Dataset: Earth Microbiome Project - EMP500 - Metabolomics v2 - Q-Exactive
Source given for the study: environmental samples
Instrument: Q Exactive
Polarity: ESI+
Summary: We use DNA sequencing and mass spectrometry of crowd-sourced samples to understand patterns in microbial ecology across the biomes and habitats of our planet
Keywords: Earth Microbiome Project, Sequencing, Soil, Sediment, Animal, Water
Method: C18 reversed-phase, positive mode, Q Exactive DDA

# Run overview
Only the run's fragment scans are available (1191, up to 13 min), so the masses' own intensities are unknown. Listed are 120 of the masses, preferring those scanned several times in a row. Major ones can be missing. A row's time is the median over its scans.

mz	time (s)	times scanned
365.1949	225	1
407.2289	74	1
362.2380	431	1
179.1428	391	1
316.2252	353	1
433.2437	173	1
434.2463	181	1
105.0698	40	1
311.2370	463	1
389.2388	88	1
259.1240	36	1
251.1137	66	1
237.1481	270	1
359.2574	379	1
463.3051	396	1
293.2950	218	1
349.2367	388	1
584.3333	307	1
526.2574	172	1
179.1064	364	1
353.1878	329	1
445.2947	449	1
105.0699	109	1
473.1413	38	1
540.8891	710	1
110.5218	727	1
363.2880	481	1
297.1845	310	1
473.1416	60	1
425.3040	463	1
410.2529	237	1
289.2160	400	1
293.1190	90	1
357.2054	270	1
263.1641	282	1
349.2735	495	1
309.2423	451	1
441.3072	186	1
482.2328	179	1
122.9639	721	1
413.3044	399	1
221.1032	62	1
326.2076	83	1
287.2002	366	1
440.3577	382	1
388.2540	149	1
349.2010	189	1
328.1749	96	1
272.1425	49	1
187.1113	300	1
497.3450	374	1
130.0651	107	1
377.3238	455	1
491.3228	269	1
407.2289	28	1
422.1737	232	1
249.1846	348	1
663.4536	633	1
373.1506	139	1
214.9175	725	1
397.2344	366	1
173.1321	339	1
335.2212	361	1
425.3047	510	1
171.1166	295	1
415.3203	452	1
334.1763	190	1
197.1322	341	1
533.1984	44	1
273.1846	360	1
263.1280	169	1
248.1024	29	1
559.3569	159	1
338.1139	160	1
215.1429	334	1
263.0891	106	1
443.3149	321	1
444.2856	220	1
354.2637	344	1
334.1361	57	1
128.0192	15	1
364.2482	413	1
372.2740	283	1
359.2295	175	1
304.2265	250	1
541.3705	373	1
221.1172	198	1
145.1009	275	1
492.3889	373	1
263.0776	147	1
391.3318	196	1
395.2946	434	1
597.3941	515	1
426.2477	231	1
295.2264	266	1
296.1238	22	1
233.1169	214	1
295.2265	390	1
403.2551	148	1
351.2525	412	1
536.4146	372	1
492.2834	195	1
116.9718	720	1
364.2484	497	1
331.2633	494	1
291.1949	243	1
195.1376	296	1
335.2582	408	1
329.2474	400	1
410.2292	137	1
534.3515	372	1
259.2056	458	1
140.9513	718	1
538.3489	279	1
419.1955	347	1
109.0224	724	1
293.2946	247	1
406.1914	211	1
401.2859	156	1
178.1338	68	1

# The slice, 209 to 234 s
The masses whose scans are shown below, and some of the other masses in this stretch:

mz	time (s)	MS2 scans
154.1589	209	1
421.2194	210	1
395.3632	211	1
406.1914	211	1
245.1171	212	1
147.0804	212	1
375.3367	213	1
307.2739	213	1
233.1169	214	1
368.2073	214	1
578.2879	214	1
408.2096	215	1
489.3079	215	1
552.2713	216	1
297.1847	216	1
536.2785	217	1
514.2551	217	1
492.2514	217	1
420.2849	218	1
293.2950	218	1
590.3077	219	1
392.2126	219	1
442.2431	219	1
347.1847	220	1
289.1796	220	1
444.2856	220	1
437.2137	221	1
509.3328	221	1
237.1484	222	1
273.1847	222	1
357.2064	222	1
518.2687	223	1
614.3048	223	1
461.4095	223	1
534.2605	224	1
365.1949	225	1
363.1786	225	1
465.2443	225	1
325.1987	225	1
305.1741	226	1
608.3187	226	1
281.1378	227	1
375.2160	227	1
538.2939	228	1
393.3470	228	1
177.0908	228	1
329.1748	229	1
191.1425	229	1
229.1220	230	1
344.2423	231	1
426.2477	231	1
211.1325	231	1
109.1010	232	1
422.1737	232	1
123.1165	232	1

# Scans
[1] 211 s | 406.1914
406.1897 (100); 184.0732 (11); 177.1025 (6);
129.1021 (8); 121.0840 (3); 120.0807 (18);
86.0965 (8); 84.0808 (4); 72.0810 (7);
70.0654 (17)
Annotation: Small ions: 129.1021 C6H13N2O+, 120.0807 C8H10N+, 86.0965 C5H12N+, 84.0808 C5H10N+, 72.0810 C4H10N+, 70.0654 C4H8N+. Possible markers: 120.0807 (phenylalanine immonium), 84.0808 (lysine or pipecolate immonium), 70.0654 (proline immonium). No formula scored well. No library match.

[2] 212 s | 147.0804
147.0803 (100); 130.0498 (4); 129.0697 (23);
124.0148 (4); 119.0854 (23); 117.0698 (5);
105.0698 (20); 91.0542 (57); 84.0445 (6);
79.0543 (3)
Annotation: Ion formula C10H11O+; adduct and structure open. (p = 1.00). Class: Benzene and substituted derivatives.
Peak formulas, by exact mass: 79.0543 = C6H7+ (loss of C4H4O); 91.0542 = C7H7+ (loss of C3H4O); 105.0698 = C8H9+ (loss of C2H2O); 117.0698 = C9H9+ (loss of CH2O); 119.0854 = C9H11+ (loss of CO); 129.0697 = C10H9+ (loss of H2O); 147.0803 = C10H11O+ (precursor)

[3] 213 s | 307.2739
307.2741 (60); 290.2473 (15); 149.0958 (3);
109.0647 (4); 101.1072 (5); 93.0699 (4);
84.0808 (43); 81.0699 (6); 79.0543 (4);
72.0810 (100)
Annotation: Ion C19H35N2O+, likely [M+H]+ of C19H34N2O; structure open. (p = 0.78).
Ranked candidates for C19H34N2O [M+H]+: 0.12 CC(C)=CCCC(C)=CCCC(C)=CC(=O)NCCCCN (in silico); 0.88 something else
Peak formulas, by exact mass: 72.0810 = C4H10N+; 79.0543 = C6H7+; 81.0699 = C6H9+; 84.0808 = C5H10N+; 93.0699 = C7H9+; 101.1072 = C5H13N2+; 290.2473 = C19H32NO+ (loss of NH3); 307.2741 = C19H35N2O+ (precursor)

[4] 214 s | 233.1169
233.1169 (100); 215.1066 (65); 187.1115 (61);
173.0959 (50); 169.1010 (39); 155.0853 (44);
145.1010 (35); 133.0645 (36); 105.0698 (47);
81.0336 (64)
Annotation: Ion C14H17O3+, likely [M+H]+ of C14H16O3; structure open. (p = 0.74).
Peak formulas, by exact mass: 81.0336 = C5H5O+; 105.0698 = C8H9+; 133.0645 = C9H9O+; 145.1010 = C11H13+ (loss of C3H4O3); 155.0853 = C12H11+ (loss of C2H6O3); 169.1010 = C13H13+ (loss of CH2O2 + H2O); 173.0959 = C12H13O+ (loss of C2H4O2); 187.1115 = C13H15O+ (loss of CH2O2); 215.1066 = C14H15O2+ (loss of H2O); 233.1169 = C14H17O3+ (precursor)

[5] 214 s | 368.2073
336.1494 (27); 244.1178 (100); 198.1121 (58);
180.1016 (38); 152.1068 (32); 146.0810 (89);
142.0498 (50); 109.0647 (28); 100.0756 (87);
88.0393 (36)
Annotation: Ion formula C19H30NO6+; adduct and structure open. (p = 0.98).
Peak formulas, by exact mass: 88.0393 = C3H6NO2+; 100.0756 = C5H10NO+; 109.0647 = C7H9O+; 142.0498 = C6H8NO3+; 146.0810 = C6H12NO3+; 152.1068 = C9H14NO+; 180.1016 = C10H14NO2+; 198.1121 = C10H16NO3+; 244.1178 = C11H18NO5+

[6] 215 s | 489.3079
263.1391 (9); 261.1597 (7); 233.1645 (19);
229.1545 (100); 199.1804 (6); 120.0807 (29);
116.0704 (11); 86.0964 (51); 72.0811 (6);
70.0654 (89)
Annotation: Ion formula C26H41N4O5+; adduct and structure open. (p = 0.91). Class: Polypeptides.
Peak formulas, by exact mass: 70.0654 = C4H8N+; 72.0811 = C4H10N+; 86.0964 = C5H12N+; 116.0704 = C5H10NO2+; 120.0807 = C8H10N+; 199.1804 = C11H23N2O+; 229.1545 = C11H21N2O3+; 233.1645 = C14H21N2O+; 261.1597 = C15H21N2O2+; 263.1391 = C14H19N2O3+

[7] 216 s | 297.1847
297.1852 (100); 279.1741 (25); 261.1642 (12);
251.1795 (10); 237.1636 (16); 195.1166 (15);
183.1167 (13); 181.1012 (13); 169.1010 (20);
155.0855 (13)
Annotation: The ion is best explained as C20H25O2+.
Peak formulas, by exact mass: 155.0855 = C12H11+; 169.1010 = C13H13+; 181.1012 = C14H13+; 183.1167 = C14H15+; 195.1166 = C15H15+; 237.1636 = C18H21+ (loss of C2H4O2); 251.1795 = C19H23+ (loss of CH2O2); 261.1642 = C20H21+ (loss of 2 H2O); 279.1741 = C20H23O+ (loss of H2O); 297.1852 = C20H25O2+ (precursor)

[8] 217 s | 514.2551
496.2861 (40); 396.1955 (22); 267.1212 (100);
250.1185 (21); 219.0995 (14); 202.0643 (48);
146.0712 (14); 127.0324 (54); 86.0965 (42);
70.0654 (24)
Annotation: Small ions: 146.0712 C8H8N3+, 86.0965 C5H12N+, 70.0654 C4H8N+. Possible markers: 70.0654 (proline immonium). No formula scored well. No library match.

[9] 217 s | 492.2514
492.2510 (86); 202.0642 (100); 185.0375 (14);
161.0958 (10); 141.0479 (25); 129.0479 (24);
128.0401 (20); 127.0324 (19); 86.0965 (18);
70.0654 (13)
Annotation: Small ions: 86.0965 C5H12N+, 70.0654 C4H8N+. Formula candidates: C25H38N3O5S+ 0.29. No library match.

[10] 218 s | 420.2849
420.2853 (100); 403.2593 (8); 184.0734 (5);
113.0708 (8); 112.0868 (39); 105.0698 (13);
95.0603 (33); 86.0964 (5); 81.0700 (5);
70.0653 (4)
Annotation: Ion C23H38N3O4+, likely [M+H]+ of C23H37N3O4; structure open. (p = 0.72).
Peak formulas, by exact mass: 70.0653 = C4H8N+; 81.0700 = C6H9+; 86.0964 = C5H12N+; 95.0603 = C5H7N2+; 105.0698 = C8H9+; 112.0868 = C5H10N3+; 113.0708 = C5H9N2O+; 403.2593 = C23H35N2O4+ (loss of NH3); 420.2853 = C23H38N3O4+ (precursor)

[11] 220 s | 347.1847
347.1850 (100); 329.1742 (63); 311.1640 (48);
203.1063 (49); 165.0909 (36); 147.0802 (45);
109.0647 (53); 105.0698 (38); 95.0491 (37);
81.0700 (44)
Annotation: Ion formula C20H27O5+; adduct and structure open. (p = 1.00).
Peak formulas, by exact mass: 81.0700 = C6H9+; 95.0491 = C6H7O+; 105.0698 = C8H9+; 109.0647 = C7H9O+; 147.0802 = C10H11O+; 165.0909 = C10H13O2+; 203.1063 = C13H15O2+; 311.1640 = C20H23O3+ (loss of 2 H2O); 329.1742 = C20H25O4+ (loss of H2O); 347.1850 = C20H27O5+ (precursor)

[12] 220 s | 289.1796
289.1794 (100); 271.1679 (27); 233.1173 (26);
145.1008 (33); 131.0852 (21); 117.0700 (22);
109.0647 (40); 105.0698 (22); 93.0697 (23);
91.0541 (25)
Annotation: Ion formula C18H25O3+; adduct and structure open. (p = 1.00).
Peak formulas, by exact mass: 91.0541 = C7H7+; 93.0697 = C7H9+; 105.0698 = C8H9+; 109.0647 = C7H9O+; 117.0700 = C9H9+; 145.1008 = C11H13+; 233.1173 = C14H17O3+ (loss of C4H8); 271.1679 = C18H23O2+ (loss of H2O); 289.1794 = C18H25O3+ (precursor)

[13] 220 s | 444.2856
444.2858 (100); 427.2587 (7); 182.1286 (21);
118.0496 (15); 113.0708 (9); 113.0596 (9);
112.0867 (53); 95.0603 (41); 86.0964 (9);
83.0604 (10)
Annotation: Formula only (level 4): C25H37N3O4, [M+H]+.
Peak formulas, by exact mass: 83.0604 = C4H7N2+; 86.0964 = C5H12N+; 95.0603 = C5H7N2+; 112.0867 = C5H10N3+; 113.0596 = C6H9O2+; 113.0708 = C5H9N2O+; 118.0496 = C4H8NO3+; 182.1286 = C9H16N3O+; 427.2587 = C25H35N2O4+ (loss of NH3); 444.2858 = C25H38N3O4+ (precursor)

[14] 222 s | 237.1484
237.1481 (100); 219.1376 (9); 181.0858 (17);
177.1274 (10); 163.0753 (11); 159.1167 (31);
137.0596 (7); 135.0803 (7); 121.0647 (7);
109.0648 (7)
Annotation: Ion C14H21O3+, likely [M+H]+ of C14H20O3; structure open. (p = 0.89).
Peak formulas, by exact mass: 109.0648 = C7H9O+; 121.0647 = C8H9O+; 135.0803 = C9H11O+; 137.0596 = C8H9O2+; 159.1167 = C12H15+ (loss of C2H6O3); 163.0753 = C10H11O2+ (loss of C4H10O); 177.1274 = C12H17O+ (loss of C2H4O2); 181.0858 = C10H13O3+ (loss of C4H8); 219.1376 = C14H19O2+ (loss of H2O); 237.1481 = C14H21O3+ (precursor)

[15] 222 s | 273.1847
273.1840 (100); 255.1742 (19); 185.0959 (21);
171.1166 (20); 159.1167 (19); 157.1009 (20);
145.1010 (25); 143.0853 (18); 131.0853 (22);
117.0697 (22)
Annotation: Ion formula C18H25O2+; adduct and structure open. (p = 1.00).
Peak formulas, by exact mass: 117.0697 = C9H9+; 143.0853 = C11H11+; 145.1010 = C11H13+; 157.1009 = C12H13+; 159.1167 = C12H15+; 171.1166 = C13H15+; 185.0959 = C13H13O+ (loss of C5H12O); 255.1742 = C18H23O+ (loss of H2O); 273.1840 = C18H25O2+ (precursor)

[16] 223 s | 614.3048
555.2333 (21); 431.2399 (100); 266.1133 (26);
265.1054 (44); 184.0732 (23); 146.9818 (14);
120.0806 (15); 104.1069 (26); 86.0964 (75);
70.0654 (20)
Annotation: Ion C28H50NNaO10P+, likely [M+Na]+ of C28H50NO10P; structure open. (p = 0.95).
Ranked candidates for C28H50NO10P [M+Na]+: 0.06 2-(prostaglandin E2)-glycero-3-phosphocholine, CCCCCC(O)C=CC1C(O)CC(=O)C1CC=CCCCC(=O)OC(CO)COP(=O)([O-])OCC[N+](C)(C)C; 0.05 2-(prostaglandin H2)-glycero-3-phosphocholine, CCCCCC(O)C=CC1C2CC(OO2)C1CC=CCCCC(=O)OC(CO)COP(=O)([O-])OCC[N+](C)(C)C; 0.89 something else
Peak formulas, by exact mass: 70.0654 = C4H8N+; 86.0964 = C5H12N+; 104.1069 = C5H14NO+; 120.0806 = C8H10N+; 146.9818 = C2H5NaO4P+; 265.1054 = C12H18NaO5+; 266.1133 = C8H22NNaO5P+; 555.2333 = C25H41NaO10P+ (loss of C3H9N)

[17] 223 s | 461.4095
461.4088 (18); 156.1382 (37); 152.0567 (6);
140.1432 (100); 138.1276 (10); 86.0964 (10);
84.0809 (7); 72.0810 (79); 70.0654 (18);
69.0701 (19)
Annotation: Ion C29H53N2O2+, likely [M+H]+ of C29H52N2O2; structure open. (p = 0.72).
Peak formulas, by exact mass: 69.0701 = C5H9+; 70.0654 = C4H8N+; 72.0810 = C4H10N+; 84.0809 = C5H10N+; 86.0964 = C5H12N+; 138.1276 = C9H16N+; 140.1432 = C9H18N+; 156.1382 = C9H18NO+; 461.4088 = C29H53N2O2+ (precursor)

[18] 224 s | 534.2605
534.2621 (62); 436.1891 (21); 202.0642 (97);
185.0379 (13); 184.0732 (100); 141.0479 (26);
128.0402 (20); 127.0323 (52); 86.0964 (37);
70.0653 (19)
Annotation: Small ions: 86.0964 C5H12N+, 70.0653 C4H8N+. Possible markers: 70.0653 (proline immonium). Formula candidates: C25H41N3NaO6S+ 0.34. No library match.

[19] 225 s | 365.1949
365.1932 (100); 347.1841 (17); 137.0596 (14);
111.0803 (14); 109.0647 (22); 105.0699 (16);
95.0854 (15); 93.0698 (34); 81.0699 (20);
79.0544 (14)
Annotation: Neutral losses: H2O to 347.1841. Small ions: 111.0803 C7H11O+, 109.0647 C7H9O+, 105.0699 C8H9+, 95.0854 C7H11+, 93.0698 C7H9+, 81.0699 C6H9+, 79.0544 C6H7+. No formula scored well. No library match.

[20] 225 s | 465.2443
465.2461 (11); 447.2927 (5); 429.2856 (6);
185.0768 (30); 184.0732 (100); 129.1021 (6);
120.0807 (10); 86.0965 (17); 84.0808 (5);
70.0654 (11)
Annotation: Small ions: 129.1021 C6H13N2O+, 120.0807 C8H10N+, 86.0965 C5H12N+, 84.0808 C5H10N+, 70.0654 C4H8N+. Formula candidates: C21H33N6O6+ 0.43. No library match.

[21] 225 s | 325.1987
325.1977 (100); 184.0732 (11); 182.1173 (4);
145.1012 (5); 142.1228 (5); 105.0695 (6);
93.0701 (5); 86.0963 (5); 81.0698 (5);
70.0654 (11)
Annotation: Small ions: 145.1012 C11H13+, 142.1228 C8H16NO+, 105.0695 C8H9+, 93.0701 C7H9+, 86.0963 C5H12N+, 81.0698 C6H9+, 70.0654 C4H8N+. Possible markers: 70.0654 (proline immonium). No formula scored well. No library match.

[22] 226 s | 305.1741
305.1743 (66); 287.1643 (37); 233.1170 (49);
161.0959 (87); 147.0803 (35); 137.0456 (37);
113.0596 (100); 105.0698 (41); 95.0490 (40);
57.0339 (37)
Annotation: Ion formula C18H25O4+; adduct and structure open. (p = 1.00).
Peak formulas, by exact mass: 57.0339 = C3H5O+; 95.0490 = C6H7O+; 105.0698 = C8H9+; 113.0596 = C6H9O2+; 147.0803 = C10H11O+; 161.0959 = C11H13O+; 233.1170 = C14H17O3+ (loss of C4H8O); 287.1643 = C18H23O3+ (loss of H2O); 305.1743 = C18H25O4+ (precursor)

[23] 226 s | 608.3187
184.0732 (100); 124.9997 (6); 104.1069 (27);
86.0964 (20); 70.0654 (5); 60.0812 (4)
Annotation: Small ions: 104.1069 C5H14NO+, 86.0964 C5H12N+. Possible markers: 104.1069 (choline). No formula scored well. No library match.

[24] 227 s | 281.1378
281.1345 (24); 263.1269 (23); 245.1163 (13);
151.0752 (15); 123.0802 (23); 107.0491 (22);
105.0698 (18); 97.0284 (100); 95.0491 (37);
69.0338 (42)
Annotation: Ion C15H21O5+, likely [M+H]+ of C15H20O5; structure open. (p = 0.82).
Peak formulas, by exact mass: 69.0338 = C4H5O+; 95.0491 = C6H7O+; 97.0284 = C5H5O2+; 105.0698 = C8H9+; 107.0491 = C7H7O+; 123.0802 = C8H11O+; 151.0752 = C9H11O2+; 245.1163 = C15H17O3+ (loss of 2 H2O); 263.1269 = C15H19O4+ (loss of H2O)

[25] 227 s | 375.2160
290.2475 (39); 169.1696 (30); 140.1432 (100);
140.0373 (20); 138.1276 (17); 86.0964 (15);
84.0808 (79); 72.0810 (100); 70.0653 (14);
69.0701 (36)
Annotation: Small ions: 169.1696 C10H21N2+, 140.1432 C9H18N+, 138.1276 C9H16N+, 86.0964 C5H12N+, 84.0808 C5H10N+, 72.0810 C4H10N+, 70.0653 C4H8N+, 69.0701 C5H9+. Possible markers: 86.0964 (leucine or isoleucine immonium), 84.0808 (lysine or pipecolate immonium). No formula scored well. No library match.

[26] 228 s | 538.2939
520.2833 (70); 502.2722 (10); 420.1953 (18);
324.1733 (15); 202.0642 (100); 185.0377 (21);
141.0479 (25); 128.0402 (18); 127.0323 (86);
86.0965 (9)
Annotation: Tentative composition C27H44N3O6S+. (p = 0.70).
Peak formulas, by exact mass: 86.0965 = C5H12N+; 127.0323 = C5H7N2S+; 141.0479 = C6H9N2S+; 324.1733 = C16H26N3O2S+; 420.1953 = C21H30N3O4S+; 502.2722 = C27H40N3O4S+ (loss of 2 H2O); 520.2833 = C27H42N3O5S+ (loss of H2O)

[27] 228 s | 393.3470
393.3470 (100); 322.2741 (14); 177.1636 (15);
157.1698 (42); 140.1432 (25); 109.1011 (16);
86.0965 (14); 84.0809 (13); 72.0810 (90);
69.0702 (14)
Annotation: Ion formula C24H45N2O2+; adduct and structure open. (p = 0.99).
Peak formulas, by exact mass: 69.0702 = C5H9+; 72.0810 = C4H10N+; 84.0809 = C5H10N+; 86.0965 = C5H12N+; 109.1011 = C8H13+; 140.1432 = C9H18N+; 157.1698 = C9H21N2+; 177.1636 = C13H21+; 322.2741 = C20H36NO2+ (loss of C4H9N); 393.3470 = C24H45N2O2+ (precursor)

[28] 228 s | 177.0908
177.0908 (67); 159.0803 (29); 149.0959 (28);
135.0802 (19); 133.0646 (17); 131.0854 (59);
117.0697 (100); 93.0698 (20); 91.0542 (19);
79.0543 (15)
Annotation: Ion formula C11H13O2+; adduct and structure open. (p = 1.00).
Peak formulas, by exact mass: 79.0543 = C6H7+ (loss of C5H6O2); 91.0542 = C7H7+ (loss of C4H6O2); 93.0698 = C7H9+ (loss of C4H4O2); 117.0697 = C9H9+ (loss of C2H4O2); 133.0646 = C9H9O+ (loss of C2H4O); 135.0802 = C9H11O+ (loss of C2H2O); 149.0959 = C10H13O+ (loss of CO); 159.0803 = C11H11O+ (loss of H2O); 177.0908 = C11H13O2+ (precursor)

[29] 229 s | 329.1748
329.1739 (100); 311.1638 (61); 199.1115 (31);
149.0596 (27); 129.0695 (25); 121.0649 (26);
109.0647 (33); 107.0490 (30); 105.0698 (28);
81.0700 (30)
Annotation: Ion formula C20H25O4+; adduct and structure open. (p = 1.00).
Peak formulas, by exact mass: 81.0700 = C6H9+; 105.0698 = C8H9+; 107.0490 = C7H7O+; 109.0647 = C7H9O+; 121.0649 = C8H9O+; 129.0695 = C10H9+; 149.0596 = C9H9O2+; 199.1115 = C14H15O+; 311.1638 = C20H23O3+ (loss of H2O); 329.1739 = C20H25O4+ (precursor)

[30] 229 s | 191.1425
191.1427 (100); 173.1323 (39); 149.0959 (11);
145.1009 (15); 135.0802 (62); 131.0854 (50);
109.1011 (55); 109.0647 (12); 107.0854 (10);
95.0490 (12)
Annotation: Ion formula C13H19O+; adduct and structure open. (p = 1.00).
Ranked candidates for C13H18O [M+H]+: 0.23 4-(2,6,6-trimethylcyclohex-2-en-1-ylidene)but-3-en-2-one, CC(=O)C=C=C1C(C)=CCCC1(C)C; 0.08 4-(6,6-dimethyl-2-bicyclo[3.1.1]hept-2-enyl)but-3-en-2-one, CC(=O)C=CC1=CCC2CC1C2(C)C; 0.69 something else
Peak formulas, by exact mass: 95.0490 = C6H7O+ (loss of C7H12); 107.0854 = C8H11+ (loss of C5H8O); 109.0647 = C7H9O+ (loss of C6H10); 109.1011 = C8H13+ (loss of C5H6O); 135.0802 = C9H11O+ (loss of C4H8); 145.1009 = C11H13+ (loss of C2H6O); 149.0959 = C10H13O+ (loss of C3H6); 173.1323 = C13H17+ (loss of H2O); 191.1427 = C13H19O+ (precursor)

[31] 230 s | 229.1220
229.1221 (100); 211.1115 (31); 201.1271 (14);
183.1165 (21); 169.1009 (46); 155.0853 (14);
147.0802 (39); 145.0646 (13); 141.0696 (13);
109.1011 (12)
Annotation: Neutral losses: H2O to 211.1115, CO to 201.1271, CH2O2 to 183.1165, C2H4O2 to 169.1009. Small ions: 169.1009 C13H13+, 155.0853 C12H11+, 141.0696 C11H9+, 109.1011 C8H13+. No formula scored well. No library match.

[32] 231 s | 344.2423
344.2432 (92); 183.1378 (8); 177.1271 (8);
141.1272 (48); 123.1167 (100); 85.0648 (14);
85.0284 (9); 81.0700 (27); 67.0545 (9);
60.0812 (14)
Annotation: Ion C18H34NO5+, likely [M+H]+ of C18H33NO5; structure open. (p = 0.82).
Peak formulas, by exact mass: 60.0812 = C3H10N+; 67.0545 = C5H7+; 81.0700 = C6H9+; 85.0284 = C4H5O2+; 85.0648 = C5H9O+; 123.1167 = C9H15+; 141.1272 = C9H17O+; 177.1271 = C12H17O+; 183.1378 = C11H19O2+; 344.2432 = C18H34NO5+ (precursor)

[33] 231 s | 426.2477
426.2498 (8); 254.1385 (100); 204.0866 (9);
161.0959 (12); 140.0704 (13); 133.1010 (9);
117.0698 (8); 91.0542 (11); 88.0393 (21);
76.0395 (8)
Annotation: Tentative composition C22H36NO7+. (p = 0.77).
Peak formulas, by exact mass: 76.0395 = C2H6NO2+; 88.0393 = C3H6NO2+; 91.0542 = C7H7+; 117.0698 = C9H9+; 133.1010 = C10H13+; 140.0704 = C7H10NO2+; 161.0959 = C11H13O+; 204.0866 = C8H14NO5+; 254.1385 = C13H20NO4+; 426.2498 = C22H36NO7+ (precursor)

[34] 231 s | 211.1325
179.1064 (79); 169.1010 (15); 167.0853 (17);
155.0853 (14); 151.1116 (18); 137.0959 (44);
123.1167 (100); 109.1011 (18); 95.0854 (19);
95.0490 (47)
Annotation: Neutral losses: CH4O to 179.1064, C2H4O2 to 151.1116. Small ions: 151.1116 C10H15O+, 137.0959 C9H13O+, 123.1167 C9H15+, 109.1011 C8H13+, 95.0854 C7H11+, 95.0490 C6H7O+. No formula scored well. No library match.

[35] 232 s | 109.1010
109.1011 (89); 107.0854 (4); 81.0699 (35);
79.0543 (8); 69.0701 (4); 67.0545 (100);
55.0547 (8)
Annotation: Ion formula C8H13+; adduct and structure open. (p = 1.00).
Peak formulas, by exact mass: 55.0547 = C4H7+ (loss of C4H6); 67.0545 = C5H7+ (loss of C3H6); 69.0701 = C5H9+ (loss of C3H4); 79.0543 = C6H7+ (loss of C2H6); 81.0699 = C6H9+ (loss of C2H4); 109.1011 = C8H13+ (precursor)

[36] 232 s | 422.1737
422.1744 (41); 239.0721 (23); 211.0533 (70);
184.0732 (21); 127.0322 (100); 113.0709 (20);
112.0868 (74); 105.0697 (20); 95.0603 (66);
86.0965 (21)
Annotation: Tentative composition C20H28N3O5S+. (p = 0.53).
Peak formulas, by exact mass: 86.0965 = C5H12N+; 95.0603 = C5H7N2+; 105.0697 = C8H9+; 112.0868 = C5H10N3+; 113.0709 = C5H9N2O+; 127.0322 = C5H7N2S+; 239.0721 = C10H13N3O2S+•; 422.1744 = C20H28N3O5S+ (precursor)

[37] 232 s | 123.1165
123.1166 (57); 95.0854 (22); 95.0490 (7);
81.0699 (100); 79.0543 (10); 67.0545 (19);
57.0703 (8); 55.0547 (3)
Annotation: Ion formula C9H15+; adduct and structure open. (p = 1.00).
Peak formulas, by exact mass: 57.0703 = C4H9+ (loss of C5H6); 67.0545 = C5H7+ (loss of C4H8); 79.0543 = C6H7+ (loss of C3H8); 81.0699 = C6H9+ (loss of C3H6); 95.0854 = C7H11+ (loss of C2H4); 123.1166 = C9H15+ (precursor)

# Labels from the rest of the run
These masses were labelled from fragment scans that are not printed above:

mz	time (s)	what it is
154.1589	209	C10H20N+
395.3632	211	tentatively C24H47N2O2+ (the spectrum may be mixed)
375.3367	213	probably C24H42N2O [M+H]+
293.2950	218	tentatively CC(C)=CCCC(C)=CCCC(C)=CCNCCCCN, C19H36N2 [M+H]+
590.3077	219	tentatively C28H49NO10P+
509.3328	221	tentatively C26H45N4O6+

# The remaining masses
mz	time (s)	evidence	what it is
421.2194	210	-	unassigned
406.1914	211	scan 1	unassigned
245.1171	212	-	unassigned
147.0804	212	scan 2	C10H11O+
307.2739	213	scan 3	probably C19H34N2O [M+H]+
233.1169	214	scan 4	probably C14H16O3 [M+H]+
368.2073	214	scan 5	C19H30NO6+
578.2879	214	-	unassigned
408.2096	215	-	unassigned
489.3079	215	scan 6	C26H41N4O5+
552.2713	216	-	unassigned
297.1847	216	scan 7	C20H25O2+
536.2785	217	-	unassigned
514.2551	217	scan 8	unassigned
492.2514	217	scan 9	unassigned
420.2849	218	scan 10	probably C23H37N3O4 [M+H]+
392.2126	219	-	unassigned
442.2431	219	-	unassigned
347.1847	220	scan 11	C20H27O5+
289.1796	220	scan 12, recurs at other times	C18H25O3+ (perhaps background, or a peak's tail)
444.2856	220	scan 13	probably C25H37N3O4 [M+H]+
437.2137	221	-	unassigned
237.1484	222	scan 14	probably C14H20O3 [M+H]+
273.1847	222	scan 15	C18H25O2+
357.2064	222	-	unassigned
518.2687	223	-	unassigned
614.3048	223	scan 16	probably C28H50NO10P [M+Na]+
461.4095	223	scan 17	probably C29H52N2O2 [M+H]+
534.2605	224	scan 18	unassigned
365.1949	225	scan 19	unassigned
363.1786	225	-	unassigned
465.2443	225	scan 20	unassigned
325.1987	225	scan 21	unassigned
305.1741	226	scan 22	C18H25O4+
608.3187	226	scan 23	unassigned
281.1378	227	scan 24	probably C15H20O5 [M+H]+
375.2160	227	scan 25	unassigned
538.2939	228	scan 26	tentatively C27H44N3O6S+
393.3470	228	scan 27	C24H45N2O2+
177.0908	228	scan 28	C11H13O2+
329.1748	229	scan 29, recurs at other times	C20H25O4+ (perhaps background, or a peak's tail)
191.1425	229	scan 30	C13H19O+
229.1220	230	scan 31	unassigned
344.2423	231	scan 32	probably C18H33NO5 [M+H]+
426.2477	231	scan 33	tentatively C22H36NO7+
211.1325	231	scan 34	unassigned
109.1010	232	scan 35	C8H13+
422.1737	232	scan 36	tentatively C20H28N3O5S+
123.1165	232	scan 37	C9H15+